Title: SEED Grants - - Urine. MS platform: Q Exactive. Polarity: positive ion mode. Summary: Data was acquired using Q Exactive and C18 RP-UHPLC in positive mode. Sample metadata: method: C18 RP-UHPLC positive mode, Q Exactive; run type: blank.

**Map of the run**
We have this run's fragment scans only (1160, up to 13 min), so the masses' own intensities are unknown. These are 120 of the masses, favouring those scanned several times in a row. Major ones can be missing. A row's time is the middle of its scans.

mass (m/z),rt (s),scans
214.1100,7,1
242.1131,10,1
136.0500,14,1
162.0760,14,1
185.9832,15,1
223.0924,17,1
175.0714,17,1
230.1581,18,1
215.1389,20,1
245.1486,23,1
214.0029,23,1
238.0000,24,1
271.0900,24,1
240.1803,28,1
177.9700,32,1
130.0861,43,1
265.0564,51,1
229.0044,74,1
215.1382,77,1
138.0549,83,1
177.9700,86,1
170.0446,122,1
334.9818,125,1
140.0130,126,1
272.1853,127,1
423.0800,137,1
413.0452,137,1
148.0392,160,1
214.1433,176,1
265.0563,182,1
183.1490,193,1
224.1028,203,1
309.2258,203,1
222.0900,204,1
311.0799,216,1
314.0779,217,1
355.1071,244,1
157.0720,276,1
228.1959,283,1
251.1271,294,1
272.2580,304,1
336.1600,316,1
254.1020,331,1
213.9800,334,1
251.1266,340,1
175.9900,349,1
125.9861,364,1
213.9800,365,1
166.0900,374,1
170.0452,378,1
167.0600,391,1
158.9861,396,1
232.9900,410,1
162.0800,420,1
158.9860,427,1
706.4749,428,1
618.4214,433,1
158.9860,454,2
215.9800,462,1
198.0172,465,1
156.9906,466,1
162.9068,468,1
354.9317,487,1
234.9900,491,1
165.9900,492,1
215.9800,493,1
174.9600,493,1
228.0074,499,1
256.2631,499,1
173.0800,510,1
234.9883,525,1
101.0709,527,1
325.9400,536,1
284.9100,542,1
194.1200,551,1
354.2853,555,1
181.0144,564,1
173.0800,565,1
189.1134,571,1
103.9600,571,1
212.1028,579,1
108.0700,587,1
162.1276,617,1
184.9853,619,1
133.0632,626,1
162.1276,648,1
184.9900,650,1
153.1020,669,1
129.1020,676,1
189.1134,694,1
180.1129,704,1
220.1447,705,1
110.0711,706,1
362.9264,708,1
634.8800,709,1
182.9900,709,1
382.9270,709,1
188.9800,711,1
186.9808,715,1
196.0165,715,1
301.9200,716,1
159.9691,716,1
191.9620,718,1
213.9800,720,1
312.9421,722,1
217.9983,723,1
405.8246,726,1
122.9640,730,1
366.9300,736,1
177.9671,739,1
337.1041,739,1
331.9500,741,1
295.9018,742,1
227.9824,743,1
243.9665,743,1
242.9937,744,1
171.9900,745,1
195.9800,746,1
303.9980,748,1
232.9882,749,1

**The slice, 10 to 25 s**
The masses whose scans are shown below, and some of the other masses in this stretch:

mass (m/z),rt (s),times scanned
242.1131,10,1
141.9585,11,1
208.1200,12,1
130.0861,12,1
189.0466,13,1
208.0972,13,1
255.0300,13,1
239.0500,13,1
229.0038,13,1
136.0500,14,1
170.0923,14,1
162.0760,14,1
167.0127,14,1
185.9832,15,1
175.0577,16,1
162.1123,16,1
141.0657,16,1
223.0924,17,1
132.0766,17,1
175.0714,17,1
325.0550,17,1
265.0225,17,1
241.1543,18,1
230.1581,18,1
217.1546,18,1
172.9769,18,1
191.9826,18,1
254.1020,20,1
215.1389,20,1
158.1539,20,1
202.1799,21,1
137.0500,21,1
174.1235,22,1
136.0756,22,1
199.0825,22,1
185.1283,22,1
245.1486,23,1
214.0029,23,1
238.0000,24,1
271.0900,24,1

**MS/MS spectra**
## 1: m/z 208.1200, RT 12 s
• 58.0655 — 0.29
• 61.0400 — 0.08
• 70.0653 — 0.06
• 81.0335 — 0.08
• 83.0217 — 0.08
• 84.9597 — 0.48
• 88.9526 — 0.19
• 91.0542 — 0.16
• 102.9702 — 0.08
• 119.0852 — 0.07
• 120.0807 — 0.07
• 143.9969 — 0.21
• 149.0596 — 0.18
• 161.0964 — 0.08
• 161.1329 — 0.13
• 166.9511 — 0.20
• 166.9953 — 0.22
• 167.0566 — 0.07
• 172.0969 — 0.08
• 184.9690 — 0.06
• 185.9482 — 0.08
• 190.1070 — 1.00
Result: Low-mass fragments fit 70.0653 C4H8N+, 58.0655 C3H8N+. No confident formula. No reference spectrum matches.

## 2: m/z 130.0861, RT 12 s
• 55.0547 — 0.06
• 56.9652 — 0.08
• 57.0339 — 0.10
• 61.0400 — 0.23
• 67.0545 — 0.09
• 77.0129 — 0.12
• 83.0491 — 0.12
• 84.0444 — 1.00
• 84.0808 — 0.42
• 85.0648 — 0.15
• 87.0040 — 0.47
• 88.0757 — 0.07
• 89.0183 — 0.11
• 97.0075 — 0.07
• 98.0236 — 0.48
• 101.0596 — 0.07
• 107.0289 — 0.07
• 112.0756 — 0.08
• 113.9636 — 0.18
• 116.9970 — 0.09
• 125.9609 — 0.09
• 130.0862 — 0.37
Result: C6H12NO2+; most likely C6H11NO2 as [M+H]+. No structure assigned. Estimated probability 0.80.
Peak formulas, by exact mass:
m/z 130.0862 C6H12NO2+ precursor
m/z 112.0756 C6H10NO+ (H2O lost)
m/z 101.0596 C5H9O2+ (CH3N lost)
m/z 88.0757 C4H10NO+ (C2H2O lost)
m/z 85.0648 C5H9O+ (CH3NO lost)
m/z 84.0808 C5H10N+ (CH2O2 lost)
m/z 84.0444 C4H6NO+ (C2H6O lost)
m/z 83.0491 C5H7O+ (CH5NO lost)
m/z 67.0545 C5H7+ (CH5NO2 lost)
m/z 57.0339 C3H5O+ (C3H7NO lost)
m/z 55.0547 C4H7+ (C2H5NO2 lost)

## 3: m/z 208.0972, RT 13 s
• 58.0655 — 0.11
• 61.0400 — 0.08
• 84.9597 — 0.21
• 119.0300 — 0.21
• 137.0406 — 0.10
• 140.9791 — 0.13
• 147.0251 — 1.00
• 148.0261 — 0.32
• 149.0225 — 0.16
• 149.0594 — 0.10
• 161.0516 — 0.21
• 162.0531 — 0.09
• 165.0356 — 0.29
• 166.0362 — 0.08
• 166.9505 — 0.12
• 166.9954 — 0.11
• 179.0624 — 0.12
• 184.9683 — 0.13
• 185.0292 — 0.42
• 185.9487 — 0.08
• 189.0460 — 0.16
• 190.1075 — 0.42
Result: Ion formula probably C11H14NO3+. The call may need more than this one scan. Some main peaks are unassigned, so the spectrum may be mixed.

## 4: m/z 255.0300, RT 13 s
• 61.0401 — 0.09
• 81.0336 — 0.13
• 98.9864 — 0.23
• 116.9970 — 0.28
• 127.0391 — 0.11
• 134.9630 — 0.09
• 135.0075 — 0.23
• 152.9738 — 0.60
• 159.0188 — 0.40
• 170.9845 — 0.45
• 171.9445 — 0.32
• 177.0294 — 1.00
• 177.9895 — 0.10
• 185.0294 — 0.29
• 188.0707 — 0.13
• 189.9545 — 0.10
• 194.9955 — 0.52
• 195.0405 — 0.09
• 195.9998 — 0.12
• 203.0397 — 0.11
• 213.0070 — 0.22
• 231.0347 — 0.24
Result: Reads as inorganic or metal-containing ion. This scan alone may not settle the call. Estimated probability 0.74.

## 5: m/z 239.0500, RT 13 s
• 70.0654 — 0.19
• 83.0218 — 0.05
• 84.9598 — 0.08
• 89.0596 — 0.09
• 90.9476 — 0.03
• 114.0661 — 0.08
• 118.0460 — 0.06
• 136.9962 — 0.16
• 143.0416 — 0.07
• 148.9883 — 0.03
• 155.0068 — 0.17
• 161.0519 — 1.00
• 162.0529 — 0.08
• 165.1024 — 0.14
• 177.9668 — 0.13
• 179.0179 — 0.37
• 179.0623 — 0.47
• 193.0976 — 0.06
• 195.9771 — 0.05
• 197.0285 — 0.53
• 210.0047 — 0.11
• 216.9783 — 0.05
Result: Low-mass fragments fit 70.0654 C4H8N+. No confident formula. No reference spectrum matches.

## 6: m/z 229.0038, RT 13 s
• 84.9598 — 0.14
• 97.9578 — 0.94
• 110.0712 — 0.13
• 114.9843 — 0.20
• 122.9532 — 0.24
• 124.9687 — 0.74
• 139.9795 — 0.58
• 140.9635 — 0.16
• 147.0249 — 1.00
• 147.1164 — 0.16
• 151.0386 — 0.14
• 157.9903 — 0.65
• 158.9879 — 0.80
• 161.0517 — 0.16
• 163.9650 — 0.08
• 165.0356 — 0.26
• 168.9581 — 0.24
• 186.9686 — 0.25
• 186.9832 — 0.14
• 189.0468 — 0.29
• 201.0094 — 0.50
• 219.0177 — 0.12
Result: Neutral losses: CO to 201.0094. No confident formula. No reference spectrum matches.

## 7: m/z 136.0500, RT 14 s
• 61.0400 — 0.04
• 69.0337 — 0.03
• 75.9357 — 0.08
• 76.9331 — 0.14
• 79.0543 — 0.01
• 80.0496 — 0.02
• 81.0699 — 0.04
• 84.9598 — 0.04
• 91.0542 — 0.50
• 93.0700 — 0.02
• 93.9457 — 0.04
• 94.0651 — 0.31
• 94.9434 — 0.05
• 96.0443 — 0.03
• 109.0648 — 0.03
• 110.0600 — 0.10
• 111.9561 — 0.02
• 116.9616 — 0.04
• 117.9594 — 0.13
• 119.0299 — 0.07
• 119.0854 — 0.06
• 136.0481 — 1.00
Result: Low-mass fragments fit 91.0542 C7H7+, 81.0699 C6H9+, 69.0337 C4H5O+. No confident formula. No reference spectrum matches.

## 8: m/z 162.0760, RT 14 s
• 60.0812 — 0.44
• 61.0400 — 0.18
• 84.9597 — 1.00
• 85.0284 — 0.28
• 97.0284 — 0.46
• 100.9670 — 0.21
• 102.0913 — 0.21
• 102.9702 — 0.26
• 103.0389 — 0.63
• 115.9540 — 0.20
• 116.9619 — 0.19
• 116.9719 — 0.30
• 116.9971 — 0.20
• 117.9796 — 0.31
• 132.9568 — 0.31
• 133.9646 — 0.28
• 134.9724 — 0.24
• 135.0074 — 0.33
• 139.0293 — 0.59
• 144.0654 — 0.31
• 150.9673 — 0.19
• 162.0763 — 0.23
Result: Ion formula probably C6H12NO4+.

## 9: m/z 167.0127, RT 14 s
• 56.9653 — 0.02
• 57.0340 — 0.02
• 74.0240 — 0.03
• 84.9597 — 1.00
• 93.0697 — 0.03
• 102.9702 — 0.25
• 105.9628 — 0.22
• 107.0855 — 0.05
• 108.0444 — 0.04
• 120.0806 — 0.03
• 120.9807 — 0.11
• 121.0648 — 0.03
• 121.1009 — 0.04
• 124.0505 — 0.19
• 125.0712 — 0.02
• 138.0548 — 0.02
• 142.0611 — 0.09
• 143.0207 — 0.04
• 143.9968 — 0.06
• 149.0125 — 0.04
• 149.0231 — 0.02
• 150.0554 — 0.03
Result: Reads as inorganic or metal-containing ion. This scan alone may not settle the call. Estimated probability 0.78.

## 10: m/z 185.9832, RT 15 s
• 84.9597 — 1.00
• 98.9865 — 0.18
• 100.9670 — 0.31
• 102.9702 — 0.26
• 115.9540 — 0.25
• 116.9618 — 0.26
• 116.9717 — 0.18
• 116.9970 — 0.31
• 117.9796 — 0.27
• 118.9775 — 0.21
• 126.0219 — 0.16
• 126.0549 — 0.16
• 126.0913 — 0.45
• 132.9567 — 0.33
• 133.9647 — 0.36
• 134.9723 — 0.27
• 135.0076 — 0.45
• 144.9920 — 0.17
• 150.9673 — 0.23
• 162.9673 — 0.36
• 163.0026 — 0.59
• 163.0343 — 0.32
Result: Reads as inorganic or metal-containing ion. Estimated probability 0.80.

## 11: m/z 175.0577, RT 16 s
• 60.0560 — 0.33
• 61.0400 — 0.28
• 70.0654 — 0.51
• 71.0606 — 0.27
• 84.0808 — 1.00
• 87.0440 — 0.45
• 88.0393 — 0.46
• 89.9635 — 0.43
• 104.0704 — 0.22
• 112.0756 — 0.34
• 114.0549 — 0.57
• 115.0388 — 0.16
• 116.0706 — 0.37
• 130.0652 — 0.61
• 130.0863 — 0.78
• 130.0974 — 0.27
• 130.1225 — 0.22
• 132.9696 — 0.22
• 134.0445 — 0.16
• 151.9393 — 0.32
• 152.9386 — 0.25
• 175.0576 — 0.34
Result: Low-mass fragments fit 71.0606 C3H7N2+, 70.0654 C4H8N+. No confident formula. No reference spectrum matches.

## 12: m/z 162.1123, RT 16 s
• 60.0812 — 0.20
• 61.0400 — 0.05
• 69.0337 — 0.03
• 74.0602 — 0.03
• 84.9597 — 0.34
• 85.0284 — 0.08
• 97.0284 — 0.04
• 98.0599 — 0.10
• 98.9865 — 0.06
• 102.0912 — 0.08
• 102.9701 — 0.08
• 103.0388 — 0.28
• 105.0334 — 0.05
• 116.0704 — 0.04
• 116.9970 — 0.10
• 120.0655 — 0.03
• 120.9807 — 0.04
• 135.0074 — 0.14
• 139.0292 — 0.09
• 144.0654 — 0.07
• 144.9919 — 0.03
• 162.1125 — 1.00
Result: Ion formula C7H16NO3+; adduct and structure open.

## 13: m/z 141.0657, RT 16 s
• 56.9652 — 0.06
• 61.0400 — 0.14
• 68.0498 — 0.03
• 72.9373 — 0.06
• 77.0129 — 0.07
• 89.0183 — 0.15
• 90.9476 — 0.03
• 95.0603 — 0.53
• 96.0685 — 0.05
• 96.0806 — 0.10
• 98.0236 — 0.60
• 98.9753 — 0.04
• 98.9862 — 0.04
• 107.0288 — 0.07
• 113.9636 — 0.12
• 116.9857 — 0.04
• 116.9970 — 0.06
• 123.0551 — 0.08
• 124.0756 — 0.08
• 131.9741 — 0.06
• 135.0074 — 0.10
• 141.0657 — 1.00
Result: C6H9N2O2+; most likely C6H8N2O2 as [M+H]+. No structure assigned. Estimated probability 0.71.
Peak formulas, by exact mass:
m/z 141.0657 C6H9N2O2+ precursor
m/z 123.0551 C6H7N2O+ (H2O lost)
m/z 98.0236 C4H4NO2+ (C2H5N lost)
m/z 95.0603 C5H7N2+ (CH2O2 lost)
m/z 77.0129 C4HN2+
m/z 68.0498 C4H6N+ (C2H3NO2 lost)

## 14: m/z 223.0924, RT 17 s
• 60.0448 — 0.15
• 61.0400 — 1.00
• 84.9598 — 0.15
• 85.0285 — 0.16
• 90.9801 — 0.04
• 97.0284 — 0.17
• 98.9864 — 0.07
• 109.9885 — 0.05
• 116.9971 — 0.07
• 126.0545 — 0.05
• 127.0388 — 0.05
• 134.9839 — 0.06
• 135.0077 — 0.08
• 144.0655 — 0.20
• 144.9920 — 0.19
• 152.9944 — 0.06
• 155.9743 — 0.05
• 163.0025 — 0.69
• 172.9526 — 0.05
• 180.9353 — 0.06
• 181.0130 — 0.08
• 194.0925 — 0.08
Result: [M+H]+ of C7H14N2O6; a weak lead is NC(=O)NC1OC(CO)C(O)C(O)C1O or something close to it. Estimated probability 0.51. Class: Organooxygen compounds.
Peak formulas, by exact mass:
m/z 144.0655 C6H10NO3+ (CH5NO3 lost)
m/z 127.0388 C6H7O3+
m/z 126.0545 C6H8NO2+
m/z 97.0284 C5H5O2+
m/z 85.0285 C4H5O2+ (C3H10N2O4 lost)
m/z 60.0448 C2H6NO+ (C5H9NO5 lost)
Candidates for C7H14N2O6 [M+H]+, with the chance of each:
36% NC(=O)NC1OC(CO)C(O)C(O)C1O
64% something else

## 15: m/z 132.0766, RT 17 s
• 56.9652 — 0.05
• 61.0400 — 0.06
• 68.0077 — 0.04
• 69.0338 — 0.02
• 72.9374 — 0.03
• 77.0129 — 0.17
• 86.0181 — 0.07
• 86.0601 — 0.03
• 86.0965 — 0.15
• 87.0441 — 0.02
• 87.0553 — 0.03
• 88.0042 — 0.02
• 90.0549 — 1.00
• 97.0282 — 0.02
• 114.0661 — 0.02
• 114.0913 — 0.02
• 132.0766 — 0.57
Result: [M+H]+ of C4H9N3O2, probably Creatine, CN(CC(=O)O)C(=N)N. Estimated probability 0.83. Class: Carboxylic acids and derivatives. This scan alone may not settle the call.
Peak formulas, by exact mass:
m/z 132.0766 C4H10N3O2+ precursor
m/z 90.0549 C3H8NO2+ (CH2N2 lost)
Candidates for C4H9N3O2 [M+H]+, with the chance of each:
83% Creatine, CN(CC(=O)O)C(=N)N
17% something else

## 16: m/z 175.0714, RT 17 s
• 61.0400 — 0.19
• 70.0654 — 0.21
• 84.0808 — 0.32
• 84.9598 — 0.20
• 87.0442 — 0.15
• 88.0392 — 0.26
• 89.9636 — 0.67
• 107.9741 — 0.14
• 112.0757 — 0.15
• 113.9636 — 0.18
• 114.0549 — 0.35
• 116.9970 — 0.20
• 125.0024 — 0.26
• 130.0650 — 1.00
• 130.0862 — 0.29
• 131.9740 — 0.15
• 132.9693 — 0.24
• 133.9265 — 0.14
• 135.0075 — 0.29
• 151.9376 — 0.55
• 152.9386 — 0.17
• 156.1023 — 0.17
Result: Ion formula probably C6H11N2O4+. Another ion of the same compound would help confirm this. Some main peaks are unassigned, so the spectrum may be mixed.

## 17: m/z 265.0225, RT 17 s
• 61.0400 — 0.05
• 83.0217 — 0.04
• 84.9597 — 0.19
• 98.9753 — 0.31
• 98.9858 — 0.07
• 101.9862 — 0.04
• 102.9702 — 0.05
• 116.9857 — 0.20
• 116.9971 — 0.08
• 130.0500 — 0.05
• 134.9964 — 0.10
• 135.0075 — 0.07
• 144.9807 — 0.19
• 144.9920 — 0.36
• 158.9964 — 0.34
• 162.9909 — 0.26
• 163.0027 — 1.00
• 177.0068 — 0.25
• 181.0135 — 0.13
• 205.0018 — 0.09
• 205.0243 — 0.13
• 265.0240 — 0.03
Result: Neutral losses: C6H12O6 to 84.9597. Low-mass fragments fit 130.0500 C5H8NO3+. No confident formula. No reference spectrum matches.

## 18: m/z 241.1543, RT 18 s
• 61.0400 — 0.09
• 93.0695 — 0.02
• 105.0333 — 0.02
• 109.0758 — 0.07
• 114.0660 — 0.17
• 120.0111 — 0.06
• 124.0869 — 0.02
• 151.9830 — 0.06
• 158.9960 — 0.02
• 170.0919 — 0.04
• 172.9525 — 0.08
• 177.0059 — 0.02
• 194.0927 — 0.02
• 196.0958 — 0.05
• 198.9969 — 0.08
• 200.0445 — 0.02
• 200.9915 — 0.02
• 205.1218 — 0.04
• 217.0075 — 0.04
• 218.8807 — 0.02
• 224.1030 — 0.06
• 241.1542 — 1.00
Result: Ion formula probably C12H21N2O3+. The call may need more than this one scan.

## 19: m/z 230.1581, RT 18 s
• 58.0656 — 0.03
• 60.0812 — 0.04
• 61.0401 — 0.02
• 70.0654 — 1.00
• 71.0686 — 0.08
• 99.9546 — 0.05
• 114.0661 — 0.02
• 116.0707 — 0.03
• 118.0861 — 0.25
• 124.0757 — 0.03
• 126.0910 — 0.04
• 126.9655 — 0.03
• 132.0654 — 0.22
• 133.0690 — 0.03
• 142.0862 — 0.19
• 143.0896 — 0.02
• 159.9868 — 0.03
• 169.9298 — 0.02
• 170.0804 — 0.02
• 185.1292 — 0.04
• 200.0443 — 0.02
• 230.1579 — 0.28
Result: Ion formula probably C11H21N2O3+. The selected precursor is its M+1 isotope peak. Estimated probability 0.84.

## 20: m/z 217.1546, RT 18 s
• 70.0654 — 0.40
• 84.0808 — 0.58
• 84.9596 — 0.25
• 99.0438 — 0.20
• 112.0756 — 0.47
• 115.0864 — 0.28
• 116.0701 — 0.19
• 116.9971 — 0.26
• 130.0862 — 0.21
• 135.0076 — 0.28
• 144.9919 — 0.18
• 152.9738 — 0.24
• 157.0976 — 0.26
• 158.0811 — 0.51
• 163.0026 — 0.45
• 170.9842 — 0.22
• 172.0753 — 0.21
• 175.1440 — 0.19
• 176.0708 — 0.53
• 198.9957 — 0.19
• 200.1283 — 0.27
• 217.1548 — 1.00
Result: C10H21N2O3+; most likely C10H20N2O3 as [M+H]+. No structure assigned. Estimated probability 0.77. Class: Carboxylic acids and derivatives.
Peak formulas, by exact mass:
m/z 217.1548 C10H21N2O3+ precursor
m/z 200.1283 C10H18NO3+ (NH3 lost)
m/z 175.1440 C8H19N2O2+ (C2H2O lost)
m/z 158.0811 C7H12NO3+ (C3H9N lost)
m/z 157.0976 C7H13N2O2+ (C3H8O lost)
m/z 130.0862 C6H12NO2+ (C4H9NO lost)
m/z 116.0701 C5H10NO2+ (C5H11NO lost)
m/z 115.0864 C5H11N2O+ (C5H10O2 lost)
m/z 112.0756 C6H10NO+ (C4H11NO2 lost)
m/z 99.0438 C5H7O2+ (C5H14N2O lost)
m/z 84.0808 C5H10N+ (C5H11NO3 lost)
m/z 70.0654 C4H8N+ (C6H13NO3 lost)

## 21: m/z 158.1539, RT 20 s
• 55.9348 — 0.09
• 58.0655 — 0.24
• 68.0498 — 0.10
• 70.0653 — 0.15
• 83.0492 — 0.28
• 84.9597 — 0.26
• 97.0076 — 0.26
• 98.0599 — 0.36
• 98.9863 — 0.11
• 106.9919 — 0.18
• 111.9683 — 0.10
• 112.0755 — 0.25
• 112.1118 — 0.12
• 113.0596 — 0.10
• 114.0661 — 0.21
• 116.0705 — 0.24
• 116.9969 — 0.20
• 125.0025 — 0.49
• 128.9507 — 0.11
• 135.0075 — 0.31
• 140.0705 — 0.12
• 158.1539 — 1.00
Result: C9H20NO+; most likely C9H19NO as [M+H]+. No structure assigned. Some main peaks are unassigned, so the spectrum may be mixed.

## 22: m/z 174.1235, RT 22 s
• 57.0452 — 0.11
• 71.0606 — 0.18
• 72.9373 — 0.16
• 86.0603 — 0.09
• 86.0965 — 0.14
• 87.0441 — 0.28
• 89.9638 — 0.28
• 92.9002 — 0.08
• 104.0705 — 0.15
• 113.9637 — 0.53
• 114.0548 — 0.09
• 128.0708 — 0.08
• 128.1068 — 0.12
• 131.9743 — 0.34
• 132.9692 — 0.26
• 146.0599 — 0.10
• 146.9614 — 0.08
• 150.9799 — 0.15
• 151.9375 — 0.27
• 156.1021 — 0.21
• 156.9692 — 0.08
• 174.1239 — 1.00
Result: Ion formula C7H16N3O2+; adduct and structure open. This scan alone may not settle the call.

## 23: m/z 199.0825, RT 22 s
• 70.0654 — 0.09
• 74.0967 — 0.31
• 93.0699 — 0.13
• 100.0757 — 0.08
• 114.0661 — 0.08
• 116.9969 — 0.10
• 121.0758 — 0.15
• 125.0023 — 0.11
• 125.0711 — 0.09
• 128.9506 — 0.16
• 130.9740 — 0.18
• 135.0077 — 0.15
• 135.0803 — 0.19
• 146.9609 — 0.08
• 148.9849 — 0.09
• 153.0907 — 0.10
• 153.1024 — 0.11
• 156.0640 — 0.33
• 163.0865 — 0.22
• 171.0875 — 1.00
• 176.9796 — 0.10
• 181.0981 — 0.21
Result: C7H11N4O3+; most likely C7H10N4O3 as [M+H]+. No structure assigned.

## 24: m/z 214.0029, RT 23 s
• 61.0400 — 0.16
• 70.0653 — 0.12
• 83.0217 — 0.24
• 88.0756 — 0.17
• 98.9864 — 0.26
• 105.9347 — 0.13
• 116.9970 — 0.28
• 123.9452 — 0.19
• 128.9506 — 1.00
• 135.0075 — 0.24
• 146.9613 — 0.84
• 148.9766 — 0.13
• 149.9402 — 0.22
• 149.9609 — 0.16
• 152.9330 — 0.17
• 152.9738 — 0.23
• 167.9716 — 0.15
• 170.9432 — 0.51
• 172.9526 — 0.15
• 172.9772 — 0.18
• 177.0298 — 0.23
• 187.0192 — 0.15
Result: Reads as inorganic or metal-containing ion. Estimated probability 0.80.

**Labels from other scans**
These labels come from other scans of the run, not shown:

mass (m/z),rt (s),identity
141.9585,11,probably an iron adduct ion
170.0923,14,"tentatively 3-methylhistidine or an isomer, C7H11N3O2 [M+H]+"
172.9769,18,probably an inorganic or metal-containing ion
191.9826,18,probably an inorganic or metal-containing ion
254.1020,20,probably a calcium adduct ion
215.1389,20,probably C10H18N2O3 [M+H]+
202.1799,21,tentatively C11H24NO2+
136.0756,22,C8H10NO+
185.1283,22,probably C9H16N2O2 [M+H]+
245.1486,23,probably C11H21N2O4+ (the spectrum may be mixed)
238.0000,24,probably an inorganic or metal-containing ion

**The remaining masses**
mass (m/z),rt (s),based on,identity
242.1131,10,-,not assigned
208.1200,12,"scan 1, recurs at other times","not assigned (perhaps background, or a peak's tail)"
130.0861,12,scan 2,probably C6H11NO2 [M+H]+
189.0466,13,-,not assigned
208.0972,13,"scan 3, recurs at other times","tentatively C11H14NO3+ (the spectrum may be mixed) (perhaps background, or a peak's tail)"
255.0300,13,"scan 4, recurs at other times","probably an inorganic or metal-containing ion (perhaps background, or a peak's tail)"
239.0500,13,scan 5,not assigned
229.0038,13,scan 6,not assigned
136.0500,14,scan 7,not assigned
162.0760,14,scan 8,tentatively C6H12NO4+
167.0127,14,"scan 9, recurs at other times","probably an inorganic or metal-containing ion (perhaps background, or a peak's tail)"
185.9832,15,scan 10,probably an inorganic or metal-containing ion
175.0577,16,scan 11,not assigned
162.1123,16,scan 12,probably C7H16NO3+
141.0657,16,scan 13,probably C6H8N2O2 [M+H]+
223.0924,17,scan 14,"tentatively NC(=O)NC1OC(CO)C(O)C(O)C1O or an isomer, C7H14N2O6 [M+H]+"
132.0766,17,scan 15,"likely Creatine, C4H9N3O2 [M+H]+"
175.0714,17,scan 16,tentatively C6H11N2O4+ (the spectrum may be mixed)
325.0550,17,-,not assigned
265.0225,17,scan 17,not assigned
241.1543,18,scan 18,tentatively C12H21N2O3+
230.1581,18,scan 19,perhaps an isotope peak of C11H21N2O3+
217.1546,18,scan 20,probably C10H20N2O3 [M+H]+
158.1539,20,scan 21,probably C9H19NO [M+H]+ (the spectrum may be mixed)
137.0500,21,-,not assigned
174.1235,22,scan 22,probably C7H16N3O2+
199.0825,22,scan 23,probably C7H10N4O3 [M+H]+
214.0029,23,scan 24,probably an inorganic or metal-containing ion
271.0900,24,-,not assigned